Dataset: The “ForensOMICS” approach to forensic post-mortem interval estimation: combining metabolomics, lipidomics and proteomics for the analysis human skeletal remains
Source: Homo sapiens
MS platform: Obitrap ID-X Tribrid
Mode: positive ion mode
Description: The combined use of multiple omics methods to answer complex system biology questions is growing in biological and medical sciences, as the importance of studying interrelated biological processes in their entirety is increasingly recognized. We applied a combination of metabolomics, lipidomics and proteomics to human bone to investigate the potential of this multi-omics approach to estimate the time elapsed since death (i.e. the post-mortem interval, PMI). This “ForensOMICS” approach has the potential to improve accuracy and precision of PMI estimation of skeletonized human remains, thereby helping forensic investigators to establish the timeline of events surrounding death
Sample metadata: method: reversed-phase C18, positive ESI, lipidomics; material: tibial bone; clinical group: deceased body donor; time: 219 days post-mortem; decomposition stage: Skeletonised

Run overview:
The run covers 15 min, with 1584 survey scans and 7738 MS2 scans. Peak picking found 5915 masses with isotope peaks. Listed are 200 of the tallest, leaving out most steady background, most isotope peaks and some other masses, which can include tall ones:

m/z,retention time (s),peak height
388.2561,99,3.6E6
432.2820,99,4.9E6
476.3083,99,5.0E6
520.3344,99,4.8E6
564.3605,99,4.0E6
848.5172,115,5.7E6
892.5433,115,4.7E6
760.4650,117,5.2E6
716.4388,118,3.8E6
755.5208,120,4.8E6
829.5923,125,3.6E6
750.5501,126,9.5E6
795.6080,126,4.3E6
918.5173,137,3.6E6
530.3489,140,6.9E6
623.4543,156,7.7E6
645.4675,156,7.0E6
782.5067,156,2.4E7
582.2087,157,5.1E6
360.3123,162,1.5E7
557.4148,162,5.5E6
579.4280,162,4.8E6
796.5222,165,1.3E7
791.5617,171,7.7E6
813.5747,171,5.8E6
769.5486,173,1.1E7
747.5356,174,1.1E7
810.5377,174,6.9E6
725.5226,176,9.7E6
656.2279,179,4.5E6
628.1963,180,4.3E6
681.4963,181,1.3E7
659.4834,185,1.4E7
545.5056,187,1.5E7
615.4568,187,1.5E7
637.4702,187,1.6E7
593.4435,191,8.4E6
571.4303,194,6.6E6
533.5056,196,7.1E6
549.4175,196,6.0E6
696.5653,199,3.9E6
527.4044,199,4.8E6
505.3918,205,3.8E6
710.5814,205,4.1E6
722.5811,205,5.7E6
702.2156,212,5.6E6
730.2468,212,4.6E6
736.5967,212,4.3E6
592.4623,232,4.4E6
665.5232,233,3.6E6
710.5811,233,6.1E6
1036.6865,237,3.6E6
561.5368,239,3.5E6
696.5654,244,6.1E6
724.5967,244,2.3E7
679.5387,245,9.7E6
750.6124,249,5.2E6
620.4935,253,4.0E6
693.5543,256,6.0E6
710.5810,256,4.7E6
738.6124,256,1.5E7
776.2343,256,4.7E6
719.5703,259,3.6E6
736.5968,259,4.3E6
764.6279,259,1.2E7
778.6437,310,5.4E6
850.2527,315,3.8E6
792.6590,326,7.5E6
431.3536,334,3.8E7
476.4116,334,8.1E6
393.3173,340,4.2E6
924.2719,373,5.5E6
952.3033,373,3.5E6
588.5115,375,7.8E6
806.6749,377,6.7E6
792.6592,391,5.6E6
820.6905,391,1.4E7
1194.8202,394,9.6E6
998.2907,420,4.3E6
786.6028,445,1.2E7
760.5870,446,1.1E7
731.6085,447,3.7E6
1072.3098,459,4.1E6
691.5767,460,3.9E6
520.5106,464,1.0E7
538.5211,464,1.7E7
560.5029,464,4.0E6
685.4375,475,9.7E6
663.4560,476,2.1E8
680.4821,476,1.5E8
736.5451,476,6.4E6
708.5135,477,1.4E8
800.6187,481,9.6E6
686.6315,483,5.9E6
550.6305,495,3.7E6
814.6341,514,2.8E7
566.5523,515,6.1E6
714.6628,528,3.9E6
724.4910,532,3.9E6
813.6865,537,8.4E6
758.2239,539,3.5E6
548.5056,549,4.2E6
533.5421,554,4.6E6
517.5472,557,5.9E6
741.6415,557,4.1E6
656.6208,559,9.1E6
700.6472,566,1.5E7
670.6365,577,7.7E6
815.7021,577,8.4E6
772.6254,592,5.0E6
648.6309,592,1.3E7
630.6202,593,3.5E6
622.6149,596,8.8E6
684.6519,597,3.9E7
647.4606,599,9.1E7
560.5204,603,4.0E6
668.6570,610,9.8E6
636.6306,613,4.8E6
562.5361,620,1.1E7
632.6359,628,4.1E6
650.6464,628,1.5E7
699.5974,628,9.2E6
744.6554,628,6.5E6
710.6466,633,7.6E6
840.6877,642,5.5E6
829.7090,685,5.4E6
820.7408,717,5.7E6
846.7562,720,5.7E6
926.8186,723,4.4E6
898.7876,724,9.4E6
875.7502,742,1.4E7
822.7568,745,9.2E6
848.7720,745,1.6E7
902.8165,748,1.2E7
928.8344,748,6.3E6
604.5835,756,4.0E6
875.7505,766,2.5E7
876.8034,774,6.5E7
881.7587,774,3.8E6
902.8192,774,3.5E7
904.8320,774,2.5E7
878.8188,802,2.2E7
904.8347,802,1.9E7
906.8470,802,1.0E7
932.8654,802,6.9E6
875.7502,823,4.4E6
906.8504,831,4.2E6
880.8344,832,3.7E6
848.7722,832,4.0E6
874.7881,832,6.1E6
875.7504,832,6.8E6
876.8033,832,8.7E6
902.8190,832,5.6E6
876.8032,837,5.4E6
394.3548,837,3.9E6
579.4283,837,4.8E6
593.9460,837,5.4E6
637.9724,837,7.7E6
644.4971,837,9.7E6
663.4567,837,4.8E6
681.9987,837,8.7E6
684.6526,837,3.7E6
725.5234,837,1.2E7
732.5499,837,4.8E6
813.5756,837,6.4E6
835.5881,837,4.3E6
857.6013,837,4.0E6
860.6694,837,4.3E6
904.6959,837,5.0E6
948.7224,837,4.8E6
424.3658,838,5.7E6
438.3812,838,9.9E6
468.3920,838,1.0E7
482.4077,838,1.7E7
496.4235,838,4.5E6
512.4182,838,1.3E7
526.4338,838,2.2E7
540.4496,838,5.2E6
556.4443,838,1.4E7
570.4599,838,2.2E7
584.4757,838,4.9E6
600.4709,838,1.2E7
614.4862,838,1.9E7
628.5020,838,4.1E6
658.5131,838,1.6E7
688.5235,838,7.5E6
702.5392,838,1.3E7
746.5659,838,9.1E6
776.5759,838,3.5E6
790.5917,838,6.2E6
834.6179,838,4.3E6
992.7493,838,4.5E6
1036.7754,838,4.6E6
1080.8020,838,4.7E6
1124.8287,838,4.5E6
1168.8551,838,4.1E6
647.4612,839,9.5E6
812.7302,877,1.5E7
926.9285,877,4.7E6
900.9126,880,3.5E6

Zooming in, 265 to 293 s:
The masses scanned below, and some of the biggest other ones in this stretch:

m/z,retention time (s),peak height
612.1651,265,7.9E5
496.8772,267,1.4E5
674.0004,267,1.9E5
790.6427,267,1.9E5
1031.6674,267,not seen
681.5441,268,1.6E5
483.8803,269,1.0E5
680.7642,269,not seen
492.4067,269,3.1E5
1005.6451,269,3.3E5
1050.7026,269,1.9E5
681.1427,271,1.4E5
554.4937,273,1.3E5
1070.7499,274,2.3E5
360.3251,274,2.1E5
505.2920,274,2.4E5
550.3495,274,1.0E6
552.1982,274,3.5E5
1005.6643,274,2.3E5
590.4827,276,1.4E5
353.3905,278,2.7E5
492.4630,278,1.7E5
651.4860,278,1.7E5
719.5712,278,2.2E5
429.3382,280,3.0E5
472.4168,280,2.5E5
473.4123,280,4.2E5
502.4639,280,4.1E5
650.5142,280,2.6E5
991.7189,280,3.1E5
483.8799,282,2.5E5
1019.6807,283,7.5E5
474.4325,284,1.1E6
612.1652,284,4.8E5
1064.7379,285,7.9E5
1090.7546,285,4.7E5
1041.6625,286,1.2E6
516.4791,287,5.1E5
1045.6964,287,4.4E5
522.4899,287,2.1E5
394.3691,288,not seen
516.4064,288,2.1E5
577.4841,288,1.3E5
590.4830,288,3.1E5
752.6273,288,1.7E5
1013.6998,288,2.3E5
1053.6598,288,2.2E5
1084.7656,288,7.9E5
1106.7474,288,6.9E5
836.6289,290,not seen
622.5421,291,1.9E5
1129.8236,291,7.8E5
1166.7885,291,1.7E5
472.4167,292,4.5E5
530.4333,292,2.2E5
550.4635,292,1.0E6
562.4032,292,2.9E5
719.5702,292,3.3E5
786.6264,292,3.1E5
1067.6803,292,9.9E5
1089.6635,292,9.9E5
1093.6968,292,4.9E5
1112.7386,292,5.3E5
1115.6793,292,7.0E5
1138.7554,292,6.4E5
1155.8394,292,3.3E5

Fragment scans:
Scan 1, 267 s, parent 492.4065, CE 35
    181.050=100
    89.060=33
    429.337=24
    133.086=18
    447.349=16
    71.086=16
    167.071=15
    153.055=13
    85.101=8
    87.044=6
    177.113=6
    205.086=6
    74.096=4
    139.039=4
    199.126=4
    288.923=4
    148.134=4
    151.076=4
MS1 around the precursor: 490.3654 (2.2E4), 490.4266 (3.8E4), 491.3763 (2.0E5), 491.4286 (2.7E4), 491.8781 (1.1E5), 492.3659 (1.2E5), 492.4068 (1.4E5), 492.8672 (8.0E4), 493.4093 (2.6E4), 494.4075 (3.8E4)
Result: Tentative composition C30H54NO4+. This spectrum alone may not be enough to confirm it. Estimated probability 0.59. The spectrum may be mixed.
Annotated peaks:
- 71.086 = C5H11+
- 85.101 = C6H13+
- 87.044 = C4H7O2+
- 139.039 = C7H7O3+
- 153.055 = C8H9O3+
- 167.071 = C9H11O3+
- 181.050 = C9H9O4+
- 205.086 = C12H13O3+
- 429.337 = C28H45O3+

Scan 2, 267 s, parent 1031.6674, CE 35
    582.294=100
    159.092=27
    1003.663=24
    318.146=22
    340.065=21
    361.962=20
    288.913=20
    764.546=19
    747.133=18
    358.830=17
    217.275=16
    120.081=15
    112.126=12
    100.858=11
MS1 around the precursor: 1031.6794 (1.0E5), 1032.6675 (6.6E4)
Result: Low-mass fragments fit 159.092 C10H11N2+, 120.081 C8H10N+. Often a marker: 159.092 (tryptophan immonium); isomers are possible.

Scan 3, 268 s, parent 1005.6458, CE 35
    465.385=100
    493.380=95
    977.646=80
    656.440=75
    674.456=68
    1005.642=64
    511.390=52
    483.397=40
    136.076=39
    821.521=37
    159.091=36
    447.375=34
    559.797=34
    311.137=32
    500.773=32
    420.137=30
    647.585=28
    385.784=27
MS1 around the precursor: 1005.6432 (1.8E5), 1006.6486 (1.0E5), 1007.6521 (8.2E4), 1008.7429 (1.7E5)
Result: Low-mass fragments fit 159.091 C10H11N2+, 136.076 C8H10NO+. Often a marker: 159.091 (tryptophan immonium), 136.076 (tyrosine immonium); isomers are possible.

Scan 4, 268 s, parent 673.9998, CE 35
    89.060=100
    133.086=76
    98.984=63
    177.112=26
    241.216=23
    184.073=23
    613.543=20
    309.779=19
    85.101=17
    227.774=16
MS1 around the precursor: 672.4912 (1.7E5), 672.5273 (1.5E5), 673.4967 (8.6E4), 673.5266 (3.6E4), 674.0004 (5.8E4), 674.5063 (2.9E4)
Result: Low-mass fragments fit 89.060 C4H9O2+, 85.101 C6H13+. Often a marker: 89.060 (polyethylene glycol unit); isomers are possible. The spectrum may be mixed.

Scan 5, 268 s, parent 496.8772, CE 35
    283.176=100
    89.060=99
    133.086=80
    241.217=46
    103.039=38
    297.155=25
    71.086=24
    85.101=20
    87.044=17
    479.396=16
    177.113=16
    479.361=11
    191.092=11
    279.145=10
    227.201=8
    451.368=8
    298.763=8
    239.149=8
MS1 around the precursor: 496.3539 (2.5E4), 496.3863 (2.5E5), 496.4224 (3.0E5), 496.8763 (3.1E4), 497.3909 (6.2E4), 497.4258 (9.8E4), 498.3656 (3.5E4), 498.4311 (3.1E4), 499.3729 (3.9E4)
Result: Low-mass fragments fit 103.039 C4H7O3+, 89.060 C4H9O2+, 87.044 C4H7O2+, 85.101 C6H13+, 71.086 C5H11+. Often a marker: 89.060 (polyethylene glycol unit); isomers are possible. The spectrum may be mixed.

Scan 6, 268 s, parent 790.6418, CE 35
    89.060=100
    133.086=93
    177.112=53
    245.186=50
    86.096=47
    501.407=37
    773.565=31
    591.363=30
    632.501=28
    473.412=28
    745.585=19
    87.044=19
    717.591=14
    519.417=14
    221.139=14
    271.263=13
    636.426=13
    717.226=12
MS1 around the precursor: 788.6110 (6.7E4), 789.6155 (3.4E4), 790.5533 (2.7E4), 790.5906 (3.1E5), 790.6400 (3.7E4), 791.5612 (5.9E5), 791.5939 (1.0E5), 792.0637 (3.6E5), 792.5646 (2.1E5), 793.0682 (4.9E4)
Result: Low-mass fragments fit 89.060 C4H9O2+, 87.044 C4H7O2+, 86.096 C5H12N+. Often a marker: 89.060 (polyethylene glycol unit), 86.096 (leucine or isoleucine immonium); isomers are possible. The spectrum may be mixed.

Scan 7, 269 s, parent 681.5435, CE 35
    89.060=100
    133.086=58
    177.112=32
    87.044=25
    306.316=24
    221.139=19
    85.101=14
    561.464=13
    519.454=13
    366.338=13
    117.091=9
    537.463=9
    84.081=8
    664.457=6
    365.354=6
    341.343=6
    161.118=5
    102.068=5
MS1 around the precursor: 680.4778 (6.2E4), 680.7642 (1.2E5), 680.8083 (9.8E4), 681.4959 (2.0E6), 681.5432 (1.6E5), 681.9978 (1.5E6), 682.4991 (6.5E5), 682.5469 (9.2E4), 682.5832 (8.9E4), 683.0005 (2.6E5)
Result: Tentative composition C39H73N2O7+. This ion alone may not settle the call. Estimated probability 0.59. The spectrum may be mixed.
Annotated peaks:
- 84.081 = C5H10N+
- 85.101 = C6H13+
- 87.044 = C4H7O2+
- 117.091 = C6H13O2+
- 161.118 = C8H17O3+
- 306.316 = C21H40N+
- 341.343 = C22H45O2+
- 365.354 = C23H45N2O+
- 366.338 = C23H44NO2+
- 519.454 = C32H59N2O3+
- 537.463 = C32H61N2O4+
- 561.464 = C34H61N2O4+

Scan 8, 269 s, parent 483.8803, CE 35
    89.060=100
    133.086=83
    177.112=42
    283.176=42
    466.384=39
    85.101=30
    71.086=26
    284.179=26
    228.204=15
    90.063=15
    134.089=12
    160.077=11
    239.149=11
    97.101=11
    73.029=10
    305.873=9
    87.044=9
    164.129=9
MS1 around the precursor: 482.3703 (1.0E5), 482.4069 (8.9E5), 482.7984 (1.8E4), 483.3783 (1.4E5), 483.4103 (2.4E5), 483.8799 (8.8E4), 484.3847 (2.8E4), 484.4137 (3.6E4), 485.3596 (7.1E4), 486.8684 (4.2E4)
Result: Low-mass fragments fit 97.101 C7H13+, 89.060 C4H9O2+, 87.044 C4H7O2+, 85.101 C6H13+, 73.029 C3H5O2+, 71.086 C5H11+. Often a marker: 89.060 (polyethylene glycol unit); isomers are possible. The spectrum may be mixed.

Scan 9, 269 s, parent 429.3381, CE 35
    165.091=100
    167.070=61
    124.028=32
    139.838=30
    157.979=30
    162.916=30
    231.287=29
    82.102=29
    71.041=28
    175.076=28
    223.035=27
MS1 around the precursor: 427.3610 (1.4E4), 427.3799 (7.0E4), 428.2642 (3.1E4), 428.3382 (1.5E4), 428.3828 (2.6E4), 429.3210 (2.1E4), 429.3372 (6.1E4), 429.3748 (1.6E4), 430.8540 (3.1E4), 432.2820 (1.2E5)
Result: Tentative composition C28H45O3+. A better scan would help confirm this.

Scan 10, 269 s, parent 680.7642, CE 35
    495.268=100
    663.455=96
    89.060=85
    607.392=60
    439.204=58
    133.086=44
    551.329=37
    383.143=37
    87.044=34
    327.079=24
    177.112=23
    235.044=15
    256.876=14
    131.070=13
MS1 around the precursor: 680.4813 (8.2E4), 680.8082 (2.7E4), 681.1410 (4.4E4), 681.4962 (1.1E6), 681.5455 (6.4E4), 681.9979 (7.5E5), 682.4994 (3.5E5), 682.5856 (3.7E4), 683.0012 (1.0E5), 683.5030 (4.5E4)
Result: Low-mass fragments fit 89.060 C4H9O2+, 87.044 C4H7O2+. Often a marker: 89.060 (polyethylene glycol unit); isomers are possible.

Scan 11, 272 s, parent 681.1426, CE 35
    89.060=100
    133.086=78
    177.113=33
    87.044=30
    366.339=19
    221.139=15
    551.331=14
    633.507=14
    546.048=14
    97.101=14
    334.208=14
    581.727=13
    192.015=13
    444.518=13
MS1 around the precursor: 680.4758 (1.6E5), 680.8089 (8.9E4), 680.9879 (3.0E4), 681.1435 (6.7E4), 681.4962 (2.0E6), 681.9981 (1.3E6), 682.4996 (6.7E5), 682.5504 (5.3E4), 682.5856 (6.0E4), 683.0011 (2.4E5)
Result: Tentative formulas, best first: C28H29N2O18+ 0.72. Assuming C28H29N2O18+: peaks explained: 192.015 C5H6NO7+, 177.113 C8H17O4+, 97.101 C7H13+, 89.060 C4H9O2+, 87.044 C4H7O2+. The spectrum may be mixed.

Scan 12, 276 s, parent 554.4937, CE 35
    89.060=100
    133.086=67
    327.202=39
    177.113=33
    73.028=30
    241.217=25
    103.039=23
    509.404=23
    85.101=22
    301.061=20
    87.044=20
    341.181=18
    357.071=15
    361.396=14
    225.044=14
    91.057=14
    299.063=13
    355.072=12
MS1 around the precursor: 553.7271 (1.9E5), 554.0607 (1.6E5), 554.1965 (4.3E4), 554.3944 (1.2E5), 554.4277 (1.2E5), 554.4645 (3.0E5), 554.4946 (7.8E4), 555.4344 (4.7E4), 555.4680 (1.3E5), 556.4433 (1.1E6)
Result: Low-mass fragments fit 103.039 C4H7O3+, 89.060 C4H9O2+, 87.044 C4H7O2+, 85.101 C6H13+, 73.028 C3H5O2+. Often a marker: 89.060 (polyethylene glycol unit); isomers are possible. The spectrum may be mixed.

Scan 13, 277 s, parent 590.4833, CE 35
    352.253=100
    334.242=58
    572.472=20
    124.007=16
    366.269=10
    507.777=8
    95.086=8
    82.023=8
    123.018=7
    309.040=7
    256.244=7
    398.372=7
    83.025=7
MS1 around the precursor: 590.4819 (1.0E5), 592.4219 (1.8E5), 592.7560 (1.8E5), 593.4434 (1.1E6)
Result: C33H68NO5S+; most likely C33H67NO5S as [M+H]+. No structure assigned. Estimated probability 0.93. Class: Fatty Acyls.
Annotated peaks:
- 95.086 = C7H11+
- 124.007 = C2H6NO3S+
- 334.242 = C17H36NO3S+
- 352.253 = C17H38NO4S+
- 572.472 = C33H66NO4S+ loss of H2O
Structure candidates for C33H67NO5S [M+H]+, most likely first:
- 2-(hexadecanoylamino)-3-hydroxyheptadecane-1-sulfonic acid, CCCCCCCCCCCCCCCC(=O)NC(CS(=O)(=O)O)C(O)CCCCCCCCCCCCCC (46%)
- CC(C)CCCCCCCCCCCCC(=O)NC(CS(=O)(=O)O)C(O)CCCCCCCCCCCC(C)C (in silico) (4%)
- something else (50%)

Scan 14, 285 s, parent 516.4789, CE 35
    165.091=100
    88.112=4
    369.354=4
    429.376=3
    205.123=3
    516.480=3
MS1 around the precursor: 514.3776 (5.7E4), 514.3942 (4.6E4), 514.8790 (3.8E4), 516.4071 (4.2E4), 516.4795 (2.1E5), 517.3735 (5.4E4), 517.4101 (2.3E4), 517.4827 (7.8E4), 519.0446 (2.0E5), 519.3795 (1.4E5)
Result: Tentative composition C34H62NO2+. Estimated probability 0.89.
Annotated peaks:
- 88.112 = C5H14N+
- 165.091 = C10H13O2+
- 516.480 = precursor

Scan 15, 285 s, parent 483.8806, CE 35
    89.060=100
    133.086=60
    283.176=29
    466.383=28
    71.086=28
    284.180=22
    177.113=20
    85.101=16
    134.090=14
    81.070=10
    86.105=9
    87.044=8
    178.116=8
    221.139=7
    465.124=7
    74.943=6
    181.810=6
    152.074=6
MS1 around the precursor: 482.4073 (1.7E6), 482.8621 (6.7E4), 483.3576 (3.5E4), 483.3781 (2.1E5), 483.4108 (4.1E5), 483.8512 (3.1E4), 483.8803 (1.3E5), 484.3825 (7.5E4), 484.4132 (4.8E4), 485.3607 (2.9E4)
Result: Low-mass fragments fit 89.060 C4H9O2+, 87.044 C4H7O2+, 85.101 C6H13+, 81.070 C6H9+, 71.086 C5H11+. Often a marker: 89.060 (polyethylene glycol unit); isomers are possible. The spectrum may be mixed.

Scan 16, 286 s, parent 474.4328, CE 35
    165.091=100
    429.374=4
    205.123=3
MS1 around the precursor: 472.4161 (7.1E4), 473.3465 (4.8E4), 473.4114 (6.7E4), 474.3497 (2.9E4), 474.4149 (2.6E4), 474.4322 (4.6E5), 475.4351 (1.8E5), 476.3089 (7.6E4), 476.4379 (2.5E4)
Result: Tentative composition C31H56NO2+. Estimated probability 0.56.
Annotated peaks:
- 165.091 = C10H13O2+

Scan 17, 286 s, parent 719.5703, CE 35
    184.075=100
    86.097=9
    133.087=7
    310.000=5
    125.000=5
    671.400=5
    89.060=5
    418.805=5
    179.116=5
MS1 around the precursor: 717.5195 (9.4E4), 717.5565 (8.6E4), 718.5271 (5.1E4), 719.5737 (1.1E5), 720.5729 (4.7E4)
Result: C39H80N2O7P+; most likely C39H79N2O7P as [M+H]+. No structure assigned. Estimated probability 0.89.
Annotated peaks:
- 86.097 = C5H12N+
- 125.000 = C2H6O4P+
- 184.075 = C12H10NO+

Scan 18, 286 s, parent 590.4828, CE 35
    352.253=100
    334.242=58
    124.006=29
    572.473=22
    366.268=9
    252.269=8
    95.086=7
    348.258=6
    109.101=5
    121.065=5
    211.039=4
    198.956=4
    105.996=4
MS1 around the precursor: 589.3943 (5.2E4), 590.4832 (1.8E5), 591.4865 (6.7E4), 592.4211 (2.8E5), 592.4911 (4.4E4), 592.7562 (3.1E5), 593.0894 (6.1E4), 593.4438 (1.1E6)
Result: C33H68NO5S+; most likely C33H67NO5S as [M+H]+. No structure assigned. Estimated probability 0.95. Class: Fatty Acyls.
Annotated peaks:
- 95.086 = C7H11+
- 109.101 = C8H13+
- 121.065 = C8H9O+
- 124.006 = C2H6NO3S+
- 252.269 = C17H34N+
- 334.242 = C17H36NO3S+
- 348.258 = C18H38NO3S+
- 352.253 = C17H38NO4S+
- 366.268 = C18H40NO4S+
- 572.473 = C33H66NO4S+ loss of H2O
Structure candidates for C33H67NO5S [M+H]+, most likely first:
- 2-(hexadecanoylamino)-3-hydroxyheptadecane-1-sulfonic acid, CCCCCCCCCCCCCCCC(=O)NC(CS(=O)(=O)O)C(O)CCCCCCCCCCCCCC (46%)
- CC(C)CCCCCCCCCCCCC(=O)NC(CS(=O)(=O)O)C(O)CCCCCCCCCCCC(C)C (in silico) (4%)
- something else (50%)

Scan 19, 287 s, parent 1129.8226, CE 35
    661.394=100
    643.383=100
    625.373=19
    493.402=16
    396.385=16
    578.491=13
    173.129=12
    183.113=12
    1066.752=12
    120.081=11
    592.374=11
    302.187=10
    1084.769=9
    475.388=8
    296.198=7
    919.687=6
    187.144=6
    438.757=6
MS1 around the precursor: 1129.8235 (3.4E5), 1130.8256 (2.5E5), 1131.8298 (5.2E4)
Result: Low-mass fragments fit 173.129 C8H17N2O2+, 120.081 C8H10N+.

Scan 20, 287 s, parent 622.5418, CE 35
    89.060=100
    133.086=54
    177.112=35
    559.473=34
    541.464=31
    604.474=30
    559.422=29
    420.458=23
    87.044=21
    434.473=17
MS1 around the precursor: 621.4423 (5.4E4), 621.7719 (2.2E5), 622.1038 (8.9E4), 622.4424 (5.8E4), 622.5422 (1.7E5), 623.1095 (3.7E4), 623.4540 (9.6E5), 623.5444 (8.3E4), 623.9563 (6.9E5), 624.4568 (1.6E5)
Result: Low-mass fragments fit 89.060 C4H9O2+, 87.044 C4H7O2+. Often a marker: 89.060 (polyethylene glycol unit); isomers are possible. The spectrum may be mixed.

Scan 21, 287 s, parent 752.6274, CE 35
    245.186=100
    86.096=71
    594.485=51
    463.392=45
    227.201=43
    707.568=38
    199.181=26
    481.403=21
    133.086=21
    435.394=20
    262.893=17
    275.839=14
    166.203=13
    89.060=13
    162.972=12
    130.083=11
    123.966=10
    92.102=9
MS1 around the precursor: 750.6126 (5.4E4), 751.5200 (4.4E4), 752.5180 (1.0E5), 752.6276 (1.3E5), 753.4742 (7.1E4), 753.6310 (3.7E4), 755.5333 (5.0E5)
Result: Precursor loses C2H7N to 707.568. Low-mass fragments fit 89.060 C4H9O2+, 86.096 C5H12N+. Often a marker: 86.096 (leucine or isoleucine immonium); isomers are possible.

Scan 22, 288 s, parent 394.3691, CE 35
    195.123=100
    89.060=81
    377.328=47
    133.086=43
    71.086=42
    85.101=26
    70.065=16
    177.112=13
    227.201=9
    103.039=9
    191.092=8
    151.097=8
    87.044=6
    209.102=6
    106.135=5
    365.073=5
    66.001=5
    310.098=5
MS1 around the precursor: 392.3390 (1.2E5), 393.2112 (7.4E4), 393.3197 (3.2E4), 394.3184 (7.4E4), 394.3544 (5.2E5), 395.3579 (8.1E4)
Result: Low-mass fragments fit 151.097 C6H15O4+, 103.039 C4H7O3+, 89.060 C4H9O2+, 87.044 C4H7O2+, 85.101 C6H13+, 71.086 C5H11+, 70.065 C4H8N+. Often a marker: 89.060 (polyethylene glycol unit), 70.065 (proline immonium); isomers are possible.

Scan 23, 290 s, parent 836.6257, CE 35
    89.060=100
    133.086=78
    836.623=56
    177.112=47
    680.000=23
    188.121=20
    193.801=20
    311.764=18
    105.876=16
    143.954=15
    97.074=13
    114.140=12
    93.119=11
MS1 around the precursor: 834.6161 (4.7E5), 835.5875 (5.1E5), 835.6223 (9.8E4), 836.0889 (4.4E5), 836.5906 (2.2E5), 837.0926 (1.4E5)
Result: Low-mass fragments fit 89.060 C4H9O2+. Often a marker: 89.060 (polyethylene glycol unit); isomers are possible.

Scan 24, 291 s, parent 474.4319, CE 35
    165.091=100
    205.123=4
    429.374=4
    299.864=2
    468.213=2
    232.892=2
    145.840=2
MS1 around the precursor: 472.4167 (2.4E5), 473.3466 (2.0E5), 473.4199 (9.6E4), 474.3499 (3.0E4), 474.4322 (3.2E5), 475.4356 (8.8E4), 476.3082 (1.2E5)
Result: Tentative composition C31H56NO2+. Estimated probability 0.56.
Annotated peaks:
- 165.091 = C10H13O2+
- 205.123 = C13H17O2+
- 429.374 = C29H49O2+ loss of C2H7N

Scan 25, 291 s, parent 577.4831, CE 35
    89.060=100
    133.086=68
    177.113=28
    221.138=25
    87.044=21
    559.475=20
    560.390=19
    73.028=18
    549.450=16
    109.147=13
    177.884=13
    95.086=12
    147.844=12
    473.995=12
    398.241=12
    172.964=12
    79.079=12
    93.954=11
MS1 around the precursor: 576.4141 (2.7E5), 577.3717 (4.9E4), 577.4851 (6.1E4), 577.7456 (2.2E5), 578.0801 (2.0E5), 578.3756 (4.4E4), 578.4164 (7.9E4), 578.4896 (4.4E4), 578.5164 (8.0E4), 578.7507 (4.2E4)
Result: Tentative composition C36H65O5+. A better scan would help confirm this. Estimated probability 0.73. The spectrum may be mixed.
Annotated peaks:
- 73.028 = C3H5O2+
- 87.044 = C4H7O2+
- 95.086 = C7H11+
- 549.450 = C34H61O5+ loss of C2H4
- 559.475 = C36H63O4+ loss of H2O

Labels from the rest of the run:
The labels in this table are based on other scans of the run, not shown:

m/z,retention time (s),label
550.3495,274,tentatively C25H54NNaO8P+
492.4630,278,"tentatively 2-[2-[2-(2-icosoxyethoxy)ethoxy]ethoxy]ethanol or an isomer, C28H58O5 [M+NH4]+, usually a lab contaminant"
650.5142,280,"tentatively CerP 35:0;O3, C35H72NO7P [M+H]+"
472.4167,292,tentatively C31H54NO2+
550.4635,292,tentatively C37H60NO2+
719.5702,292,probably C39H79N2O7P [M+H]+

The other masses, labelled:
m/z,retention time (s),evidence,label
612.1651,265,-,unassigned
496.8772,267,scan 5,unassigned
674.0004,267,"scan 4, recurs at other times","unassigned (perhaps background, or a peak's tail)"
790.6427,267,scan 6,unassigned
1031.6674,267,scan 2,unassigned
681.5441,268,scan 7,tentatively C39H73N2O7+ (the spectrum may be mixed)
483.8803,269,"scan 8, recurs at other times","unassigned (perhaps background, or a peak's tail)"
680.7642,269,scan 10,unassigned
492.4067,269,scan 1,tentatively C30H54NO4+ (the spectrum may be mixed)
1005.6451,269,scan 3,unassigned
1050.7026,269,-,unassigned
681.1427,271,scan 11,unassigned
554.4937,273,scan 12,unassigned
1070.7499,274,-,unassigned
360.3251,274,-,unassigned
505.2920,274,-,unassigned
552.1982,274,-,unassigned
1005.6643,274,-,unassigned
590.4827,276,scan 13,probably C33H67NO5S [M+H]+
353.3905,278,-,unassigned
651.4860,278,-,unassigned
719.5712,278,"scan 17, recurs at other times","probably C39H79N2O7P [M+H]+ (perhaps background, or a peak's tail)"
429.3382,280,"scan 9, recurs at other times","tentatively C28H45O3+ (perhaps background, or a peak's tail)"
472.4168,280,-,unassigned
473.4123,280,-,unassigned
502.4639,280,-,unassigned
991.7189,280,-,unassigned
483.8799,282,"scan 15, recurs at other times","unassigned (perhaps background, or a peak's tail)"
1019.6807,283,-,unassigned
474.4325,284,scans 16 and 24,tentatively C31H56NO2+
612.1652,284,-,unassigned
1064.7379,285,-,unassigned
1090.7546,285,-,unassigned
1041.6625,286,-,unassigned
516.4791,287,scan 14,tentatively C34H62NO2+
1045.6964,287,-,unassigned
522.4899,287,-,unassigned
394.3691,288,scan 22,unassigned
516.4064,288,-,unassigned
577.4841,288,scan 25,tentatively C36H65O5+ (the spectrum may be mixed)
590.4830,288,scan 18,probably C33H67NO5S [M+H]+
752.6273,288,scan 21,unassigned
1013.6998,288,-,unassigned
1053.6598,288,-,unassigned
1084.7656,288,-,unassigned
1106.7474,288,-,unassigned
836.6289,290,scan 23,unassigned
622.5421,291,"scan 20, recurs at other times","unassigned (perhaps background, or a peak's tail)"
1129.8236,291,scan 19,unassigned
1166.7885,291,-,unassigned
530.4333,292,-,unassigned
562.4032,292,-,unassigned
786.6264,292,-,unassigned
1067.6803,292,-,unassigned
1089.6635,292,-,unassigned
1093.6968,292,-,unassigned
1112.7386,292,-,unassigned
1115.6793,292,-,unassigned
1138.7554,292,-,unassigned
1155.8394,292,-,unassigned